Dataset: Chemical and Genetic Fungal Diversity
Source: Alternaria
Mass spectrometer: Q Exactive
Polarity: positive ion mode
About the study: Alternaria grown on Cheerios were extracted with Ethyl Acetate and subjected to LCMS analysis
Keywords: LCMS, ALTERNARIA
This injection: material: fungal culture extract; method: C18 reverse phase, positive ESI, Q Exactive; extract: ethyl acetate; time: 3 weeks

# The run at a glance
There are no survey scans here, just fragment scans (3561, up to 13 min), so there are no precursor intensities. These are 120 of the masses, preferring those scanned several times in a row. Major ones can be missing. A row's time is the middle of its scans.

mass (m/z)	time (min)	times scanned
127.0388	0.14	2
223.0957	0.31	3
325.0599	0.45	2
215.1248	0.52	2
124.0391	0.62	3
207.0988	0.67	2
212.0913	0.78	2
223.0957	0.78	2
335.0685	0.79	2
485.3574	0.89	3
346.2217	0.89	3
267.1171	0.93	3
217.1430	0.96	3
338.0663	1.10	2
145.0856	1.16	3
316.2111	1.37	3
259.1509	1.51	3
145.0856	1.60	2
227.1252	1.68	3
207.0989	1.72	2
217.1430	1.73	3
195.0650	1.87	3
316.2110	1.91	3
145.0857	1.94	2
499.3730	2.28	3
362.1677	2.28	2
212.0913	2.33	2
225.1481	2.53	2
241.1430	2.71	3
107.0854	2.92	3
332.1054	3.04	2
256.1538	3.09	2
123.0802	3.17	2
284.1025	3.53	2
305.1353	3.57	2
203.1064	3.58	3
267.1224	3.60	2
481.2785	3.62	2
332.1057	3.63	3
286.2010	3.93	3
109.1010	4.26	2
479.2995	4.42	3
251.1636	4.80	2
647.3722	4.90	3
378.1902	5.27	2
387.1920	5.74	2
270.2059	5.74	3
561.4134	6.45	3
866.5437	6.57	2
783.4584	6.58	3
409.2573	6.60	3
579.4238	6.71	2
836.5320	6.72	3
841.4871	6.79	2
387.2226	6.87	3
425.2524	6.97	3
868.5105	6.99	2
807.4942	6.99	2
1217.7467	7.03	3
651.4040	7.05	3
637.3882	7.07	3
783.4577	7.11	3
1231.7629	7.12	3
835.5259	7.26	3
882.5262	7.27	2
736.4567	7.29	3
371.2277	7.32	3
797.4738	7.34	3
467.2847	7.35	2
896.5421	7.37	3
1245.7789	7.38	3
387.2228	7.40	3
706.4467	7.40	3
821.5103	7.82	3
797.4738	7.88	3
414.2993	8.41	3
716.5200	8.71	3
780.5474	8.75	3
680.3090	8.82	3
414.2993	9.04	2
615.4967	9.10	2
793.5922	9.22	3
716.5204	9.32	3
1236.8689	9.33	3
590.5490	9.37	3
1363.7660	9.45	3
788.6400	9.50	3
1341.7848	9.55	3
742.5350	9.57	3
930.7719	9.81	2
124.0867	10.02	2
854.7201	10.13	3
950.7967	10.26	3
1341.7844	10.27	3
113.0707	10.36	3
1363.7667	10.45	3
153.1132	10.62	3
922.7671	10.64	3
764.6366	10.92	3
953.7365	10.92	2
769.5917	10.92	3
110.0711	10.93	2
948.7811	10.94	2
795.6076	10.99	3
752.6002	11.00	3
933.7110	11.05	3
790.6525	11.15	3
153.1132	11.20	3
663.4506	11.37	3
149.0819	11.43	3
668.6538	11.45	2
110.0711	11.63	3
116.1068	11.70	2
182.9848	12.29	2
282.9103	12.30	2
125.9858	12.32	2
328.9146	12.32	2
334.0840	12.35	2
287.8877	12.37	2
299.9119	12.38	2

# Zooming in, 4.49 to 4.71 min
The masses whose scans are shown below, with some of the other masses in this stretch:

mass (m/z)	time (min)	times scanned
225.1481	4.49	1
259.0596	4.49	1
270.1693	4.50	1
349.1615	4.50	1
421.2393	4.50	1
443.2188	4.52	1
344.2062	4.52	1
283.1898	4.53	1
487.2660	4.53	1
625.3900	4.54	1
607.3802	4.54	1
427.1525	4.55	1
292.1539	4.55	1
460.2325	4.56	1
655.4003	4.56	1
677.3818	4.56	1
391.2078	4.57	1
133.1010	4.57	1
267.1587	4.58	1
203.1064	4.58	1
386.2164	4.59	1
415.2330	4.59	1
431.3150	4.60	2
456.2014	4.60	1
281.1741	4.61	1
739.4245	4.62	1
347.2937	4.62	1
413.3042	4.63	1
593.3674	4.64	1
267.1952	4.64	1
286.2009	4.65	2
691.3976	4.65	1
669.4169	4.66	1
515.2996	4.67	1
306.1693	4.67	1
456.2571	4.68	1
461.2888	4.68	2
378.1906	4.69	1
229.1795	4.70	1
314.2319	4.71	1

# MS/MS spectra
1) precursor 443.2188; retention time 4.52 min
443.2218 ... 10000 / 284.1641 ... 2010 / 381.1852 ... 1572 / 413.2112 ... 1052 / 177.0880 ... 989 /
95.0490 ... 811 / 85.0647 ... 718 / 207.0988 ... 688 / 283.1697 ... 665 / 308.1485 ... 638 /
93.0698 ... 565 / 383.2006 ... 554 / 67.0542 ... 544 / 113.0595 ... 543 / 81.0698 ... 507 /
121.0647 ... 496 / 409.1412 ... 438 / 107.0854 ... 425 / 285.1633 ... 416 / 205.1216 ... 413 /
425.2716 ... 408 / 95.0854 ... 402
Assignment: Fragments with one fitting formula: 121.0647 C8H9O+, 113.0595 C6H9O2+, 107.0854 C8H11+, 95.0854 C7H11+, 95.0490 C6H7O+, 93.0698 C7H9+, 85.0647 C5H9O+, 81.0698 C6H9+, 67.0542 C5H7+. No confident formula. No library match.

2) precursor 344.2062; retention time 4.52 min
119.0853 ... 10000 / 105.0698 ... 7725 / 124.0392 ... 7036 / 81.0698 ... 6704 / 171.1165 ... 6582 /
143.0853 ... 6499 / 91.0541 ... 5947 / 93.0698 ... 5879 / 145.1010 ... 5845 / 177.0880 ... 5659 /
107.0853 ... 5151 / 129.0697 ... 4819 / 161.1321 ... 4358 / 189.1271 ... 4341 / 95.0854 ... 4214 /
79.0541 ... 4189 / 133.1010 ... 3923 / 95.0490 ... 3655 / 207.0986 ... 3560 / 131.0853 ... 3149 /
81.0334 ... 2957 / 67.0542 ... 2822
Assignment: Composition C17H30NO6+; not identified further. Estimated probability 1.00.
Assigned peaks:
  67.0542 = C5H7+
  79.0541 = C6H7+
  81.0334 = C5H5O+
  81.0698 = C6H9+
  91.0541 = C7H7+
  93.0698 = C7H9+
  95.0490 = C6H7O+
  95.0854 = C7H11+
  105.0698 = C8H9+
  107.0853 = C8H11+
  119.0853 = C9H11+
  129.0697 = C10H9+
  131.0853 = C10H11+
  133.1010 = C10H13+
  143.0853 = C11H11+
  145.1010 = C11H13+
  161.1321 = C12H17+ (C5H13NO6 lost)
  171.1165 = C13H15+
  189.1271 = C13H17O+

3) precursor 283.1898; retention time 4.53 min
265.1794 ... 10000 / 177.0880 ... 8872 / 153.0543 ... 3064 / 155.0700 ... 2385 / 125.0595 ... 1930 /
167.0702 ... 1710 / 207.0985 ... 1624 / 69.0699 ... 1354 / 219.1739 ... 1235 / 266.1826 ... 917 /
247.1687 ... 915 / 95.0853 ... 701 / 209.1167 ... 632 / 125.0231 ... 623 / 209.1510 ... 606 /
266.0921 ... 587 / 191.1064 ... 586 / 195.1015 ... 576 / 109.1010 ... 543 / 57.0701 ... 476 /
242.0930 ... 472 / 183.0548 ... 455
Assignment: Ion C16H27O4+, likely [M+H]+ of C16H26O4; structure open. Estimated probability 0.99.
Assigned peaks:
  57.0701 = C4H9+
  69.0699 = C5H9+
  95.0853 = C7H11+ (C9H16O4 lost)
  109.1010 = C8H13+ (C8H14O4 lost)
  125.0231 = C6H5O3+ (C10H22O lost)
  125.0595 = C7H9O2+ (C9H18O2 lost)
  153.0543 = C8H9O3+ (C8H18O lost)
  155.0700 = C8H11O3+ (C8H16O lost)
  167.0702 = C9H11O3+ (C7H16O lost)
  195.1015 = C11H15O3+ (C5H12O lost)
  209.1167 = C12H17O3+ (C4H10O lost)
  219.1739 = C15H23O+ (CH2O2 + H2O lost)
  247.1687 = C16H23O2+ (2 H2O lost)
  265.1794 = C16H25O3+ (H2O lost)

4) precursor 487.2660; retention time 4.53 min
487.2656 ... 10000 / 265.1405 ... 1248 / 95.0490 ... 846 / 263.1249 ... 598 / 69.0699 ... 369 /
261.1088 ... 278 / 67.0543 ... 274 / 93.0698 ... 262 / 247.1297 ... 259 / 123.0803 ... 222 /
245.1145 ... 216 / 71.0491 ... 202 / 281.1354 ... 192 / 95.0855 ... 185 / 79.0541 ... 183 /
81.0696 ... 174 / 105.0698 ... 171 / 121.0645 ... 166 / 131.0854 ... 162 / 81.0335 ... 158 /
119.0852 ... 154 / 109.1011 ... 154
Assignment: Ion C26H40NaO7+, likely [M+Na]+ of C26H40O7; structure open. Estimated probability 0.97.
Assigned peaks:
  67.0543 = C5H7+
  69.0699 = C5H9+
  71.0491 = C4H7O+
  79.0541 = C6H7+
  81.0335 = C5H5O+
  81.0696 = C6H9+
  93.0698 = C7H9+
  95.0490 = C6H7O+
  95.0855 = C7H11+
  105.0698 = C8H9+
  109.1011 = C8H13+
  119.0852 = C9H11+
  121.0645 = C8H9O+
  123.0803 = C8H11O+
  131.0854 = C10H11+
  245.1145 = C13H18NaO3+
  247.1297 = C13H20NaO3+
  261.1088 = C13H18NaO4+
  263.1249 = C13H20NaO4+
  265.1405 = C13H22NaO4+
  281.1354 = C13H22NaO5+
  487.2656 = C26H40NaO7+ (precursor)

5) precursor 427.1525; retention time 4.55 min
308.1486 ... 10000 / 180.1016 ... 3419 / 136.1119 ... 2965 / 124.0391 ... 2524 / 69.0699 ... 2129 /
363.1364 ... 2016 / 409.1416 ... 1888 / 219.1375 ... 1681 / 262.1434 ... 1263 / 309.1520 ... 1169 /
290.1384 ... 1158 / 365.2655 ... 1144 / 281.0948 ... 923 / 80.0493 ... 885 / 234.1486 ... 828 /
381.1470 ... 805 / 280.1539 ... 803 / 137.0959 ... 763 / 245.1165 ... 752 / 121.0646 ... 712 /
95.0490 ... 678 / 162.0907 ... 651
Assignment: Neutral losses: H2O to 409.1416, CH2O2 + H2O to 363.1364. Ranked ion formulas (unconfirmed): C19H27N2O7S+, score 0.84. If right, neutral C19H26N2O7S, [M+H]+. If C19H27N2O7S+: assigned ions: 409.1416 C19H25N2O6S+, 381.1470 C18H25N2O5S+, 363.1364 C18H23N2O4S+, 308.1486 C16H22NO5+, 290.1384 C16H20NO4+, 281.0948 C13H17N2O3S+, 280.1539 C15H22NO4+, 262.1434 C15H20NO3+, 245.1165 C15H17O3+, 234.1486 C14H20NO2+, 219.1375 C14H19O2+, 180.1016 C10H14NO2+, 162.0907 C10H12NO+, 137.0959 C9H13O+, 136.1119 C9H14N+, 124.0391 C6H6NO2+, 121.0646 C8H9O+, 95.0490 C6H7O+, 80.0493 C5H6N+, 69.0699 C5H9+. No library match.

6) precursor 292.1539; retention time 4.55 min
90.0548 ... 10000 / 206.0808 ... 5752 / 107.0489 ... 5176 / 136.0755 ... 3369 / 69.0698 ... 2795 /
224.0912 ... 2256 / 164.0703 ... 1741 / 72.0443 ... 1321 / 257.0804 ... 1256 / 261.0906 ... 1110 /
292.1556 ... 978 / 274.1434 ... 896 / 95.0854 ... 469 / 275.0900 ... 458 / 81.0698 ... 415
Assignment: Ion C16H22NO4+, likely [M+H]+ of C16H21NO4; structure open. Estimated probability 0.99.
Chance of each structure for C16H21NO4 [M+H]+:
  16% CC(C)=CCOc1ccc(CC(=O)NCCC(=O)O)cc1 (in silico)
  84% something else
Assigned peaks:
  69.0698 = C5H9+
  72.0443 = C3H6NO+
  81.0698 = C6H9+
  90.0548 = C3H8NO2+
  95.0854 = C7H11+ (C9H11NO4 lost)
  107.0489 = C7H7O+ (C9H15NO3 lost)
  136.0755 = C8H10NO+ (C8H12O3 lost)
  164.0703 = C9H10NO2+ (C7H12O2 lost)
  206.0808 = C11H12NO3+ (C5H10O lost)
  224.0912 = C11H14NO4+ (C5H8 lost)
  274.1434 = C16H20NO3+ (H2O lost)
  292.1556 = C16H22NO4+ (precursor)

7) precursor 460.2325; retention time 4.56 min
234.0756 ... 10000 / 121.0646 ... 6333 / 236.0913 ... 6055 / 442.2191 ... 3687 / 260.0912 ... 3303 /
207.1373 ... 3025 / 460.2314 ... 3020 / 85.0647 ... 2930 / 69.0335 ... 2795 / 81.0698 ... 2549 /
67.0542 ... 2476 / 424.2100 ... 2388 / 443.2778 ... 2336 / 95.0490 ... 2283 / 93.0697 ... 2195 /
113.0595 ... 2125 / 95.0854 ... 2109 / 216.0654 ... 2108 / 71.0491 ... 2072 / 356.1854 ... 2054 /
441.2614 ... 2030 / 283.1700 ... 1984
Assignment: Composition C25H34NO7+; not identified further. Estimated probability 0.99.
Assigned peaks:
  67.0542 = C5H7+
  69.0335 = C4H5O+
  71.0491 = C4H7O+
  81.0698 = C6H9+
  85.0647 = C5H9O+
  93.0697 = C7H9+
  95.0490 = C6H7O+
  95.0854 = C7H11+
  113.0595 = C6H9O2+
  121.0646 = C8H9O+
  207.1373 = C13H19O2+
  216.0654 = C12H10NO3+
  234.0756 = C12H12NO4+
  236.0913 = C12H14NO4+
  260.0912 = C14H14NO4+
  356.1854 = C21H26NO4+ (C4H8O3 lost)
  424.2100 = C25H30NO5+ (2 H2O lost)
  460.2314 = C25H34NO7+ (precursor)

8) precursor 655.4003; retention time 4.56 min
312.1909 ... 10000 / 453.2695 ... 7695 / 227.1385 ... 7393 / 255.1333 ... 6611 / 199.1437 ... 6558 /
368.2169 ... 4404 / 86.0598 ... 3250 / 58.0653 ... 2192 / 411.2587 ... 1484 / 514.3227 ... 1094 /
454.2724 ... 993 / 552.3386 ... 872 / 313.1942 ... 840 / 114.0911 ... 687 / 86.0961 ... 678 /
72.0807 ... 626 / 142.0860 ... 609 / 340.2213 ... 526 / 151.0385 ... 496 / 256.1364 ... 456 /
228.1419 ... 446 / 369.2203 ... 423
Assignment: Ion C31H55N6O9+, likely [M+H]+ of C31H54N6O9; structure open. Estimated probability 0.99.
Assigned peaks:
  58.0653 = C3H8N+
  72.0807 = C4H10N+
  86.0598 = C4H8NO+
  86.0961 = C5H12N+
  114.0911 = C6H12NO+
  142.0860 = C7H12NO2+
  151.0385 = C8H7O3+
  199.1437 = C10H19N2O2+
  227.1385 = C11H19N2O3+
  255.1333 = C12H19N2O4+
  312.1909 = C15H26N3O4+
  368.2169 = C18H30N3O5+
  453.2695 = C22H37N4O6+
  514.3227 = C24H44N5O7+ (C7H11NO2 lost)
  552.3386 = C27H46N5O7+ (C4H9NO2 lost)

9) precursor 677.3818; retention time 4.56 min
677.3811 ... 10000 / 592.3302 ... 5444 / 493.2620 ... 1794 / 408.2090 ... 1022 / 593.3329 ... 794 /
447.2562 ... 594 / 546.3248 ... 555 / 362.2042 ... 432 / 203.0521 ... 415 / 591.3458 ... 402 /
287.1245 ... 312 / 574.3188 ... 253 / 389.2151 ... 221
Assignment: Elutes with scan 8, and the two masses fit one molecule, C31H54N6O9, as [M+H]+ there and [M+Na]+ here. So this ion is probably C31H54N6NaO9+.
Assigned peaks:
  362.2042 = C17H29N3NaO4+
  546.3248 = C26H45N5NaO6+ (C5H9NO3 lost)
  574.3188 = C27H45N5NaO7+ (C4H9NO2 lost)
  591.3458 = C27H48N6NaO7+ (C4H6O2 lost)
  592.3302 = C27H47N5NaO8+ (C4H7NO lost)
  677.3811 = C31H54N6NaO9+ (precursor)

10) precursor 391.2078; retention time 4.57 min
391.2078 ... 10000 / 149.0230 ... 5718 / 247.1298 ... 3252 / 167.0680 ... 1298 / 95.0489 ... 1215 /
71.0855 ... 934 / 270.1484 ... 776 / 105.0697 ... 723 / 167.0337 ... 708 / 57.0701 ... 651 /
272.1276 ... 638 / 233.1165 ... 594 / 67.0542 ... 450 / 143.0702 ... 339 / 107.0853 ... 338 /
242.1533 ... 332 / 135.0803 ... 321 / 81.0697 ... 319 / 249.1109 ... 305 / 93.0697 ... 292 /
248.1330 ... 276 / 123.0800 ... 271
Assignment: Ion C20H32NaO6+, likely [M+Na]+ of C20H32O6; structure open. Estimated probability 0.95.
Chance of each structure for C20H32O6 [M+Na]+:
  7% Platenolide A, CCC1CC(C)C(=O)C=CC=CCC(C)OC(=O)CC(O)C(OC)C1O
  4% COC1COC(=O)CC=C(C)C(C)C(OC)COC(=O)CC=C(C)C1C
  89% something else
Assigned peaks:
  57.0701 = C4H9+
  67.0542 = C5H7+
  71.0855 = C5H11+
  81.0697 = C6H9+
  93.0697 = C7H9+
  95.0489 = C6H7O+
  105.0697 = C8H9+
  107.0853 = C8H11+
  123.0800 = C8H11O+
  135.0803 = C9H11O+
  143.0702 = C7H11O3+
  149.0230 = C8H5O3+
  167.0337 = C8H7O4+
  167.0680 = C7H12NaO3+
  233.1165 = C14H17O3+
  247.1298 = C13H20NaO3+ (C7H12O3 lost)
  249.1109 = C14H17O4+
  391.2078 = C20H32NaO6+ (precursor)

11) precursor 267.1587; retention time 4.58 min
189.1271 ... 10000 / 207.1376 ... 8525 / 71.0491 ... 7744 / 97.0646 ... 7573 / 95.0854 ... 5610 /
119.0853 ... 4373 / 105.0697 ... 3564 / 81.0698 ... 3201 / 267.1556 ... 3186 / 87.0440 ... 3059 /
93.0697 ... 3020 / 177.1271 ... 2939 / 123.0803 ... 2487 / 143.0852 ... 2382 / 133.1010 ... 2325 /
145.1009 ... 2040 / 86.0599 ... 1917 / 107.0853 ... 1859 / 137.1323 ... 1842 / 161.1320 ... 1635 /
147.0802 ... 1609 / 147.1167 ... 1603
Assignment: Composition C15H23O4+; not identified further. Estimated probability 1.00.
Assigned peaks:
  71.0491 = C4H7O+ (C11H16O3 lost)
  81.0698 = C6H9+ (C9H14O4 lost)
  87.0440 = C4H7O2+ (C11H16O2 lost)
  93.0697 = C7H9+ (C8H14O4 lost)
  95.0854 = C7H11+ (C8H12O4 lost)
  97.0646 = C6H9O+ (C9H14O3 lost)
  105.0697 = C8H9+ (C7H14O4 lost)
  107.0853 = C8H11+ (C7H12O4 lost)
  119.0853 = C9H11+ (C6H12O4 lost)
  123.0803 = C8H11O+ (C7H12O3 lost)
  133.1010 = C10H13+ (C5H10O4 lost)
  137.1323 = C10H17+ (C5H6O4 lost)
  143.0852 = C11H11+
  145.1009 = C11H13+ (C4H10O4 lost)
  147.0802 = C10H11O+ (C5H12O3 lost)
  147.1167 = C11H15+ (C4H8O4 lost)
  161.1320 = C12H17+ (C3H6O4 lost)
  177.1271 = C12H17O+ (C3H6O3 lost)
  189.1271 = C13H17O+ (C2H6O3 lost)
  207.1376 = C13H19O2+ (C2H4O2 lost)
  267.1556 = C15H23O4+ (precursor)

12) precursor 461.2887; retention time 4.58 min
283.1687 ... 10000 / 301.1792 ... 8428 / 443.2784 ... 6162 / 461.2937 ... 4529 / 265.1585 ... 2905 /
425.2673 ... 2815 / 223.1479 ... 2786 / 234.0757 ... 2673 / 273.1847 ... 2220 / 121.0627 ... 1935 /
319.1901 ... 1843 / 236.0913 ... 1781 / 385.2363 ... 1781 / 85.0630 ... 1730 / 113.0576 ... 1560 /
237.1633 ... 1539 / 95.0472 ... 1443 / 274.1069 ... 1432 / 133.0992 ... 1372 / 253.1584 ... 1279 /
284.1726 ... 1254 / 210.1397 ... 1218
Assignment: Composition C27H41O6+; not identified further. Estimated probability 1.00.
Assigned peaks:
  210.1397 = C16H18+•
  223.1479 = C17H19+
  237.1633 = C18H21+
  253.1584 = C18H21O+
  273.1847 = C18H25O2+ (C9H16O4 lost)
  283.1687 = C19H23O2+ (C8H18O4 lost)
  301.1792 = C19H25O3+ (C8H16O3 lost)
  319.1901 = C19H27O4+ (C8H14O2 lost)
  385.2363 = C24H33O4+ (C3H8O2 lost)
  425.2673 = C27H37O4+ (2 H2O lost)
  443.2784 = C27H39O5+ (H2O lost)
  461.2937 = C27H41O6+ (precursor)

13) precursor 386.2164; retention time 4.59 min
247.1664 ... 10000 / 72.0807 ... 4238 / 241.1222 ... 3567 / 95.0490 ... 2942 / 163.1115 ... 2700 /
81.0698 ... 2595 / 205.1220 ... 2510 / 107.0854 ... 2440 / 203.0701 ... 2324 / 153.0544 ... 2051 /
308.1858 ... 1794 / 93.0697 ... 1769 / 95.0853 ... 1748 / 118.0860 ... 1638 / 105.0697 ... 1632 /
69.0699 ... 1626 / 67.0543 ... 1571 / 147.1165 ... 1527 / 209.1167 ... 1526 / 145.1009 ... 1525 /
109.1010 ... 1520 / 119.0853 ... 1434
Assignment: Ion C19H32NO7+, likely [M+H]+ of C19H31NO7; structure open. Estimated probability 0.79.
Assigned peaks:
  67.0543 = C5H7+
  69.0699 = C5H9+
  72.0807 = C4H10N+
  81.0698 = C6H9+
  93.0697 = C7H9+
  95.0490 = C6H7O+
  95.0853 = C7H11+
  105.0697 = C8H9+
  107.0854 = C8H11+
  109.1010 = C8H13+
  118.0860 = C5H12NO2+
  119.0853 = C9H11+
  145.1009 = C11H13+
  147.1165 = C11H15+
  153.0544 = C8H9O3+
  163.1115 = C11H15O+
  203.0701 = C12H11O3+
  205.1220 = C13H17O2+ (C6H15NO5 lost)
  209.1167 = C12H17O3+ (C7H15NO4 lost)
  241.1222 = C16H17O2+
  308.1858 = C17H26NO4+ (C2H6O3 lost)

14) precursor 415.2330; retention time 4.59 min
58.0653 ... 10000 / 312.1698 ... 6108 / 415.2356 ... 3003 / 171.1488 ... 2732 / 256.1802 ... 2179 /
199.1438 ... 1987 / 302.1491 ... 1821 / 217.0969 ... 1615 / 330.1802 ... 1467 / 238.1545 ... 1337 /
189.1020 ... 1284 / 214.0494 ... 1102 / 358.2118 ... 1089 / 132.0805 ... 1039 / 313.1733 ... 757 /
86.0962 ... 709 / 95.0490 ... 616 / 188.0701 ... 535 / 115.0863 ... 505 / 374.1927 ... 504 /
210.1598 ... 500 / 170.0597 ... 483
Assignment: Formula C22H30N4O4, ion [M+H]+. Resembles Tentoxin (CC(C)CC1NC(=O)C(C)N(C)C(=O)CNC(=O)C(=Cc2ccccc2)N(C)C1=O) but not peak for peak; possibly an isomer.
Assigned peaks:
  58.0653 = C3H8N+
  86.0962 = C5H12N+
  115.0863 = C5H11N2O+
  132.0805 = C9H10N+
  171.1488 = C9H19N2O+
  188.0701 = C11H10NO2+
  189.1020 = C11H13N2O+
  199.1438 = C10H19N2O2+
  210.1598 = C11H20N3O+
  217.0969 = C12H13N2O2+ (C10H18N2O2 lost)
  238.1545 = C12H20N3O2+ (C10H11NO2 lost)
  256.1802 = C16H22N3+ (C6H9NO4 lost)
  302.1491 = C16H20N3O3+ (C6H11NO lost)
  312.1698 = C18H22N3O2+ (C4H9NO2 lost)
  330.1802 = C18H24N3O3+ (C4H7NO lost)
  358.2118 = C20H28N3O3+ (C2H3NO lost)
  415.2356 = C22H31N4O4+ (precursor)

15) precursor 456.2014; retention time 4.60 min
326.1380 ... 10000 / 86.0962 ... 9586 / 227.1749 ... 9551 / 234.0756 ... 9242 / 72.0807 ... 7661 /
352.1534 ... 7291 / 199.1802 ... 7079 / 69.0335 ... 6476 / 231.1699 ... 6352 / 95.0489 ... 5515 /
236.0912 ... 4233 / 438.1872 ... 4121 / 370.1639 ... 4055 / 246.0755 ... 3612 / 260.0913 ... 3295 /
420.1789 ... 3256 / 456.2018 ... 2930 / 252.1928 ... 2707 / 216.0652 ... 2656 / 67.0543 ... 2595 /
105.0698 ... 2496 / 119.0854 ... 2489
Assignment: Best ion formula, uncertain: C25H30NO7+. Estimated probability 0.65.
Assigned peaks:
  67.0543 = C5H7+
  69.0335 = C4H5O+
  72.0807 = C4H10N+
  86.0962 = C5H12N+
  95.0489 = C6H7O+
  105.0698 = C8H9+
  119.0854 = C9H11+
  216.0652 = C12H10NO3+
  234.0756 = C12H12NO4+
  236.0912 = C12H14NO4+
  246.0755 = C13H12NO4+
  260.0913 = C14H14NO4+ (C11H16O3 lost)
  326.1380 = C19H20NO4+ (C6H10O3 lost)
  352.1534 = C21H22NO4+ (C4H8O3 lost)
  370.1639 = C21H24NO5+ (C4H6O2 lost)
  420.1789 = C25H26NO5+ (2 H2O lost)
  456.2018 = C25H30NO7+ (precursor)

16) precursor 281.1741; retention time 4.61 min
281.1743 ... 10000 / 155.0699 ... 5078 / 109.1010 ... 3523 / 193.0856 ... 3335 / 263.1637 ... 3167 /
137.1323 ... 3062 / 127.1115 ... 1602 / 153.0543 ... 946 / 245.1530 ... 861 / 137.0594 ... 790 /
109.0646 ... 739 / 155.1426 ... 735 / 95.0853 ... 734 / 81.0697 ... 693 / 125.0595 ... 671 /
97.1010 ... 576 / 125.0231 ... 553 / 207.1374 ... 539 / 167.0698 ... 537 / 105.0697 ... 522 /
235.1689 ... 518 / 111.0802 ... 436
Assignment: Ion C16H25O4+, likely [M+H]+ of C16H24O4; structure open. Estimated probability 0.75.
Assigned peaks:
  81.0697 = C6H9+
  95.0853 = C7H11+ (C9H14O4 lost)
  97.1010 = C7H13+ (C9H12O4 lost)
  105.0697 = C8H9+ (C8H16O4 lost)
  109.0646 = C7H9O+ (C9H16O3 lost)
  109.1010 = C8H13+ (C8H12O4 lost)
  111.0802 = C7H11O+ (C9H14O3 lost)
  125.0231 = C6H5O3+ (C10H20O lost)
  125.0595 = C7H9O2+ (C9H16O2 lost)
  127.1115 = C8H15O+ (C8H10O3 lost)
  137.0594 = C8H9O2+ (C8H16O2 lost)
  137.1323 = C10H17+ (C6H8O4 lost)
  153.0543 = C8H9O3+ (C8H16O lost)
  155.0699 = C8H11O3+ (C8H14O lost)
  155.1426 = C10H19O+ (C6H6O3 lost)
  167.0698 = C9H11O3+ (C7H14O lost)
  193.0856 = C11H13O3+ (C5H12O lost)
  207.1374 = C13H19O2+ (C3H6O2 lost)
  235.1689 = C15H23O2+ (CH2O2 lost)
  245.1530 = C16H21O2+ (2 H2O lost)
  263.1637 = C16H23O3+ (H2O lost)
  281.1743 = C16H25O4+ (precursor)

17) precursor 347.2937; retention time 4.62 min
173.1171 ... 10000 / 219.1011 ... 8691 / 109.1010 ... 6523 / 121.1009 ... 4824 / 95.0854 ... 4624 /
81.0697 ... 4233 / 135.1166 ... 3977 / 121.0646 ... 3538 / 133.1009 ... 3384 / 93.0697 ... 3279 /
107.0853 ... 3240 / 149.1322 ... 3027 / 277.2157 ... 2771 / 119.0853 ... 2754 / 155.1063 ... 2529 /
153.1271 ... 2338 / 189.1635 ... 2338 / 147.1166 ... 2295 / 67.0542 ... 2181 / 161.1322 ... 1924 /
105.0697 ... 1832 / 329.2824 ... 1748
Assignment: Best ion formula, uncertain: C23H39O2+. Estimated probability 0.87.
Chance of each structure for C23H38O2 [M+H]+:
  5% Rosterolone, CCCC1(O)CCC2C3CCC4CC(=O)CC(C)C4(C)C3CCC21C
  3% CCCC1(O)CCC2C3CCC4CC5(CCC4(C)C3CCC21C)CO5
  3% COC1CCCC23CCC4C(CCC5CC(O)CCC54C)C2CCC13
  89% something else
Assigned peaks:
  67.0542 = C5H7+
  81.0697 = C6H9+
  93.0697 = C7H9+
  95.0854 = C7H11+
  105.0697 = C8H9+
  107.0853 = C8H11+
  109.1010 = C8H13+
  119.0853 = C9H11+
  121.0646 = C8H9O+
  133.1009 = C10H13+
  135.1166 = C10H15+
  147.1166 = C11H15+
  149.1322 = C11H17+ (C12H22O2 lost)
  153.1271 = C10H17O+ (C13H22O lost)
  155.1063 = C9H15O2+ (C14H24 lost)
  161.1322 = C12H17+ (C11H22O2 lost)
  189.1635 = C14H21+ (C9H18O2 lost)
  277.2157 = C18H29O2+ (C5H10 lost)
  329.2824 = C23H37O+ (H2O lost)

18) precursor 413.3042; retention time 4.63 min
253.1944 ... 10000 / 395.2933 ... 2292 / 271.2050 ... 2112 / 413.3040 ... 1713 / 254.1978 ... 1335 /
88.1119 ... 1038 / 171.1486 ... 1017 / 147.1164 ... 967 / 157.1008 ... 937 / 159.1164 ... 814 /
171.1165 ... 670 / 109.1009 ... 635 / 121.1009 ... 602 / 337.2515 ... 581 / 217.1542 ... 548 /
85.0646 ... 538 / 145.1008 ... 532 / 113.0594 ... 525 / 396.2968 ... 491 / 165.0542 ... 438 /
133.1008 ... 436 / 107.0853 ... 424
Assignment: Composition C27H41O3+; not identified further. Estimated probability 0.99.
Assigned peaks:
  85.0646 = C5H9O+
  107.0853 = C8H11+
  109.1009 = C8H13+
  113.0594 = C6H9O2+
  133.1008 = C10H13+
  145.1008 = C11H13+
  147.1164 = C11H15+
  157.1008 = C12H13+
  159.1164 = C12H15+
  165.0542 = C9H9O3+
  171.1165 = C13H15+
  253.1944 = C19H25+ (C8H16O3 lost)
  271.2050 = C19H27O+ (C8H14O2 lost)
  337.2515 = C24H33O+ (C3H8O2 lost)
  395.2933 = C27H39O2+ (H2O lost)
  413.3040 = C27H41O3+ (precursor)

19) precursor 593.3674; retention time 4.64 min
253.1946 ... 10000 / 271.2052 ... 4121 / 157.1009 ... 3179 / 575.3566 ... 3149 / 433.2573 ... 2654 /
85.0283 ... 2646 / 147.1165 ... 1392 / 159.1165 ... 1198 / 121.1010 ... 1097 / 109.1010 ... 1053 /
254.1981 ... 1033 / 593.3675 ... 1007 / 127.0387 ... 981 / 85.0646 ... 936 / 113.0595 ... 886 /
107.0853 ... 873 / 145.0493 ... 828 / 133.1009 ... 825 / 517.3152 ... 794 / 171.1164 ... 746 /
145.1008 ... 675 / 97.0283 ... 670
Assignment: Ion C33H53O9+, likely [M+H]+ of C33H52O9; structure open. Estimated probability 1.00.
Assigned peaks:
  85.0283 = C4H5O2+
  85.0646 = C5H9O+
  97.0283 = C5H5O2+
  107.0853 = C8H11+
  109.1010 = C8H13+
  113.0595 = C6H9O2+
  127.0387 = C6H7O3+
  133.1009 = C10H13+
  145.0493 = C6H9O4+
  145.1008 = C11H13+
  147.1165 = C11H15+
  157.1009 = C12H13+
  159.1165 = C12H15+
  171.1164 = C13H15+
  253.1946 = C19H25+
  271.2052 = C19H27O+
  433.2573 = C25H37O6+ (C8H16O3 lost)
  517.3152 = C30H45O7+ (C3H8O2 lost)
  575.3566 = C33H51O8+ (H2O lost)
  593.3675 = C33H53O9+ (precursor)

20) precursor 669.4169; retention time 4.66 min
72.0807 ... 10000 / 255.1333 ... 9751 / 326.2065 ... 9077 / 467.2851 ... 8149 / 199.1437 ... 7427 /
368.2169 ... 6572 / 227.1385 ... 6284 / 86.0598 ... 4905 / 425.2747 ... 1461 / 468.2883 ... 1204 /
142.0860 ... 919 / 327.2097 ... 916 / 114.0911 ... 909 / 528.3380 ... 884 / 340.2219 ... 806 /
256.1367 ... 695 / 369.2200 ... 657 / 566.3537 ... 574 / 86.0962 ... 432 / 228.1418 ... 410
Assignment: Fragments with one fitting formula: 142.0860 C7H12NO2+, 114.0911 C6H12NO+, 86.0598 C4H8NO+, 72.0807 C4H10N+. No confident formula. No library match.

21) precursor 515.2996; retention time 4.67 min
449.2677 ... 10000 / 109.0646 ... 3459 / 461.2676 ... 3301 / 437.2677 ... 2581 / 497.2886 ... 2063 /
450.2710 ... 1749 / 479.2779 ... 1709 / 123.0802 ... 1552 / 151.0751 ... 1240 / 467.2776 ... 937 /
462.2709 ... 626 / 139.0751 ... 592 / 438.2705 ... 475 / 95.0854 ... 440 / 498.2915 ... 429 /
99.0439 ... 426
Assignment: Composition C30H43O7+; not identified further. Estimated probability 0.98.
Assigned peaks:
  95.0854 = C7H11+
  99.0439 = C5H7O2+
  109.0646 = C7H9O+
  123.0802 = C8H11O+
  139.0751 = C8H11O2+
  151.0751 = C9H11O2+
  437.2677 = C28H37O4+ (C2H6O3 lost)
  449.2677 = C29H37O4+
  461.2676 = C30H37O4+ (3 H2O lost)
  467.2776 = C29H39O5+ (CH4O2 lost)
  479.2779 = C30H39O5+ (2 H2O lost)
  497.2886 = C30H41O6+ (H2O lost)

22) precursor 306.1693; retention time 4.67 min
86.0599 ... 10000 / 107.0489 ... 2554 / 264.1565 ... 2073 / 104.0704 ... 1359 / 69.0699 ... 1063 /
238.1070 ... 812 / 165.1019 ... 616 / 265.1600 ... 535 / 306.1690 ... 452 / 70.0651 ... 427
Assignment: Ion C17H24NO4+, likely [M+H]+ of C17H23NO4; structure open. Estimated probability 0.95.
Chance of each structure for C17H23NO4 [M+H]+:
  20% CC(C)=CCOc1ccc(CC(=O)NCCCC(=O)O)cc1 (in silico)
  80% something else
Assigned peaks:
  69.0699 = C5H9+
  70.0651 = C4H8N+
  86.0599 = C4H8NO+
  104.0704 = C4H10NO2+
  107.0489 = C7H7O+ (C10H17NO3 lost)
  238.1070 = C12H16NO4+ (C5H8 lost)
  306.1690 = C17H24NO4+ (precursor)

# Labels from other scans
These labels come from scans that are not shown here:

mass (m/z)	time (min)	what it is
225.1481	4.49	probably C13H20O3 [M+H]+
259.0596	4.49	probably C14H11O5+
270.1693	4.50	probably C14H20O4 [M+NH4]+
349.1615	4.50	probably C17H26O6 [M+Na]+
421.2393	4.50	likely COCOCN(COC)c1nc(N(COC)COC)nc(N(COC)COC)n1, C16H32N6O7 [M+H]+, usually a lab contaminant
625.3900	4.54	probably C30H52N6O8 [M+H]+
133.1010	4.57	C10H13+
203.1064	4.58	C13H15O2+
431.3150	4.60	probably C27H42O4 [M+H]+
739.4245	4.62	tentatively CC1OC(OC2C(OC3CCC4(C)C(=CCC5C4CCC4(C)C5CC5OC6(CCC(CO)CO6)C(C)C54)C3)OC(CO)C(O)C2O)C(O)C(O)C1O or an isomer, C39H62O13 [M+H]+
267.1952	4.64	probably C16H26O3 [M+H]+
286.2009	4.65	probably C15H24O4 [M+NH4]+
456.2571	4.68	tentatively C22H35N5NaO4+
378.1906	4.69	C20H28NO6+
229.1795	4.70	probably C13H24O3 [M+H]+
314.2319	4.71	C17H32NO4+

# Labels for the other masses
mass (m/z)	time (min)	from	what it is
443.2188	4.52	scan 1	no label
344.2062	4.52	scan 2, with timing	probably [M+NH4]+ of the molecule that gives 349.1615 (C17H26O6)
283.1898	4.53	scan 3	probably C16H26O4 [M+H]+
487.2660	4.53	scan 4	probably C26H40O7 [M+Na]+
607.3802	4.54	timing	probably [M+H-H2O]+ of the molecule that gives 625.3900 (C30H52N6O8)
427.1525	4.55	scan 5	no label
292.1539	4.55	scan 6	probably C16H21NO4 [M+H]+
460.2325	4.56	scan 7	C25H34NO7+
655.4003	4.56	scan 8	probably C31H54N6O9 [M+H]+
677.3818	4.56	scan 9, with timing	probably [M+Na]+ of the molecule that gives 655.4003 (C31H54N6O9)
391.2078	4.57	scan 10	probably C20H32O6 [M+Na]+
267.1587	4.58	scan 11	C15H23O4+
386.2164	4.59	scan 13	probably C19H31NO7 [M+H]+
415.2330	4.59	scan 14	tentatively Tentoxin or an isomer, C22H30N4O4 [M+H]+
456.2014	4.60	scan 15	tentatively C25H30NO7+
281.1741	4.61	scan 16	probably C16H24O4 [M+H]+
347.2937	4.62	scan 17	tentatively C23H39O2+
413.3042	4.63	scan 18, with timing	probably [M+H-H2O]+ of the molecule that gives 431.3150 (C27H42O4)
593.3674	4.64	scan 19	probably C33H52O9 [M+H]+
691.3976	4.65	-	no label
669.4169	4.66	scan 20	no label
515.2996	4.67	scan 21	C30H43O7+
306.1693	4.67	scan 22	probably C17H23NO4 [M+H]+
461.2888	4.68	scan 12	C27H41O6+

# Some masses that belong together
- At 4.50 min, 2 masses probably come from one molecule, C17H26O6: 349.1615 [M+Na]+ and 344.2062 [M+NH4]+.
- At 4.54 min, 2 masses probably come from one molecule, C30H52N6O8: 625.3900 [M+H]+ and 607.3802 [M+H-H2O]+.
- At 4.56 min, 2 masses probably come from one molecule, C31H54N6O9: 655.4003 [M+H]+ and 677.3818 [M+Na]+.
- At 4.60 min, 2 masses probably come from one molecule, C27H42O4: 431.3150 [M+H]+ and 413.3042 [M+H-H2O]+.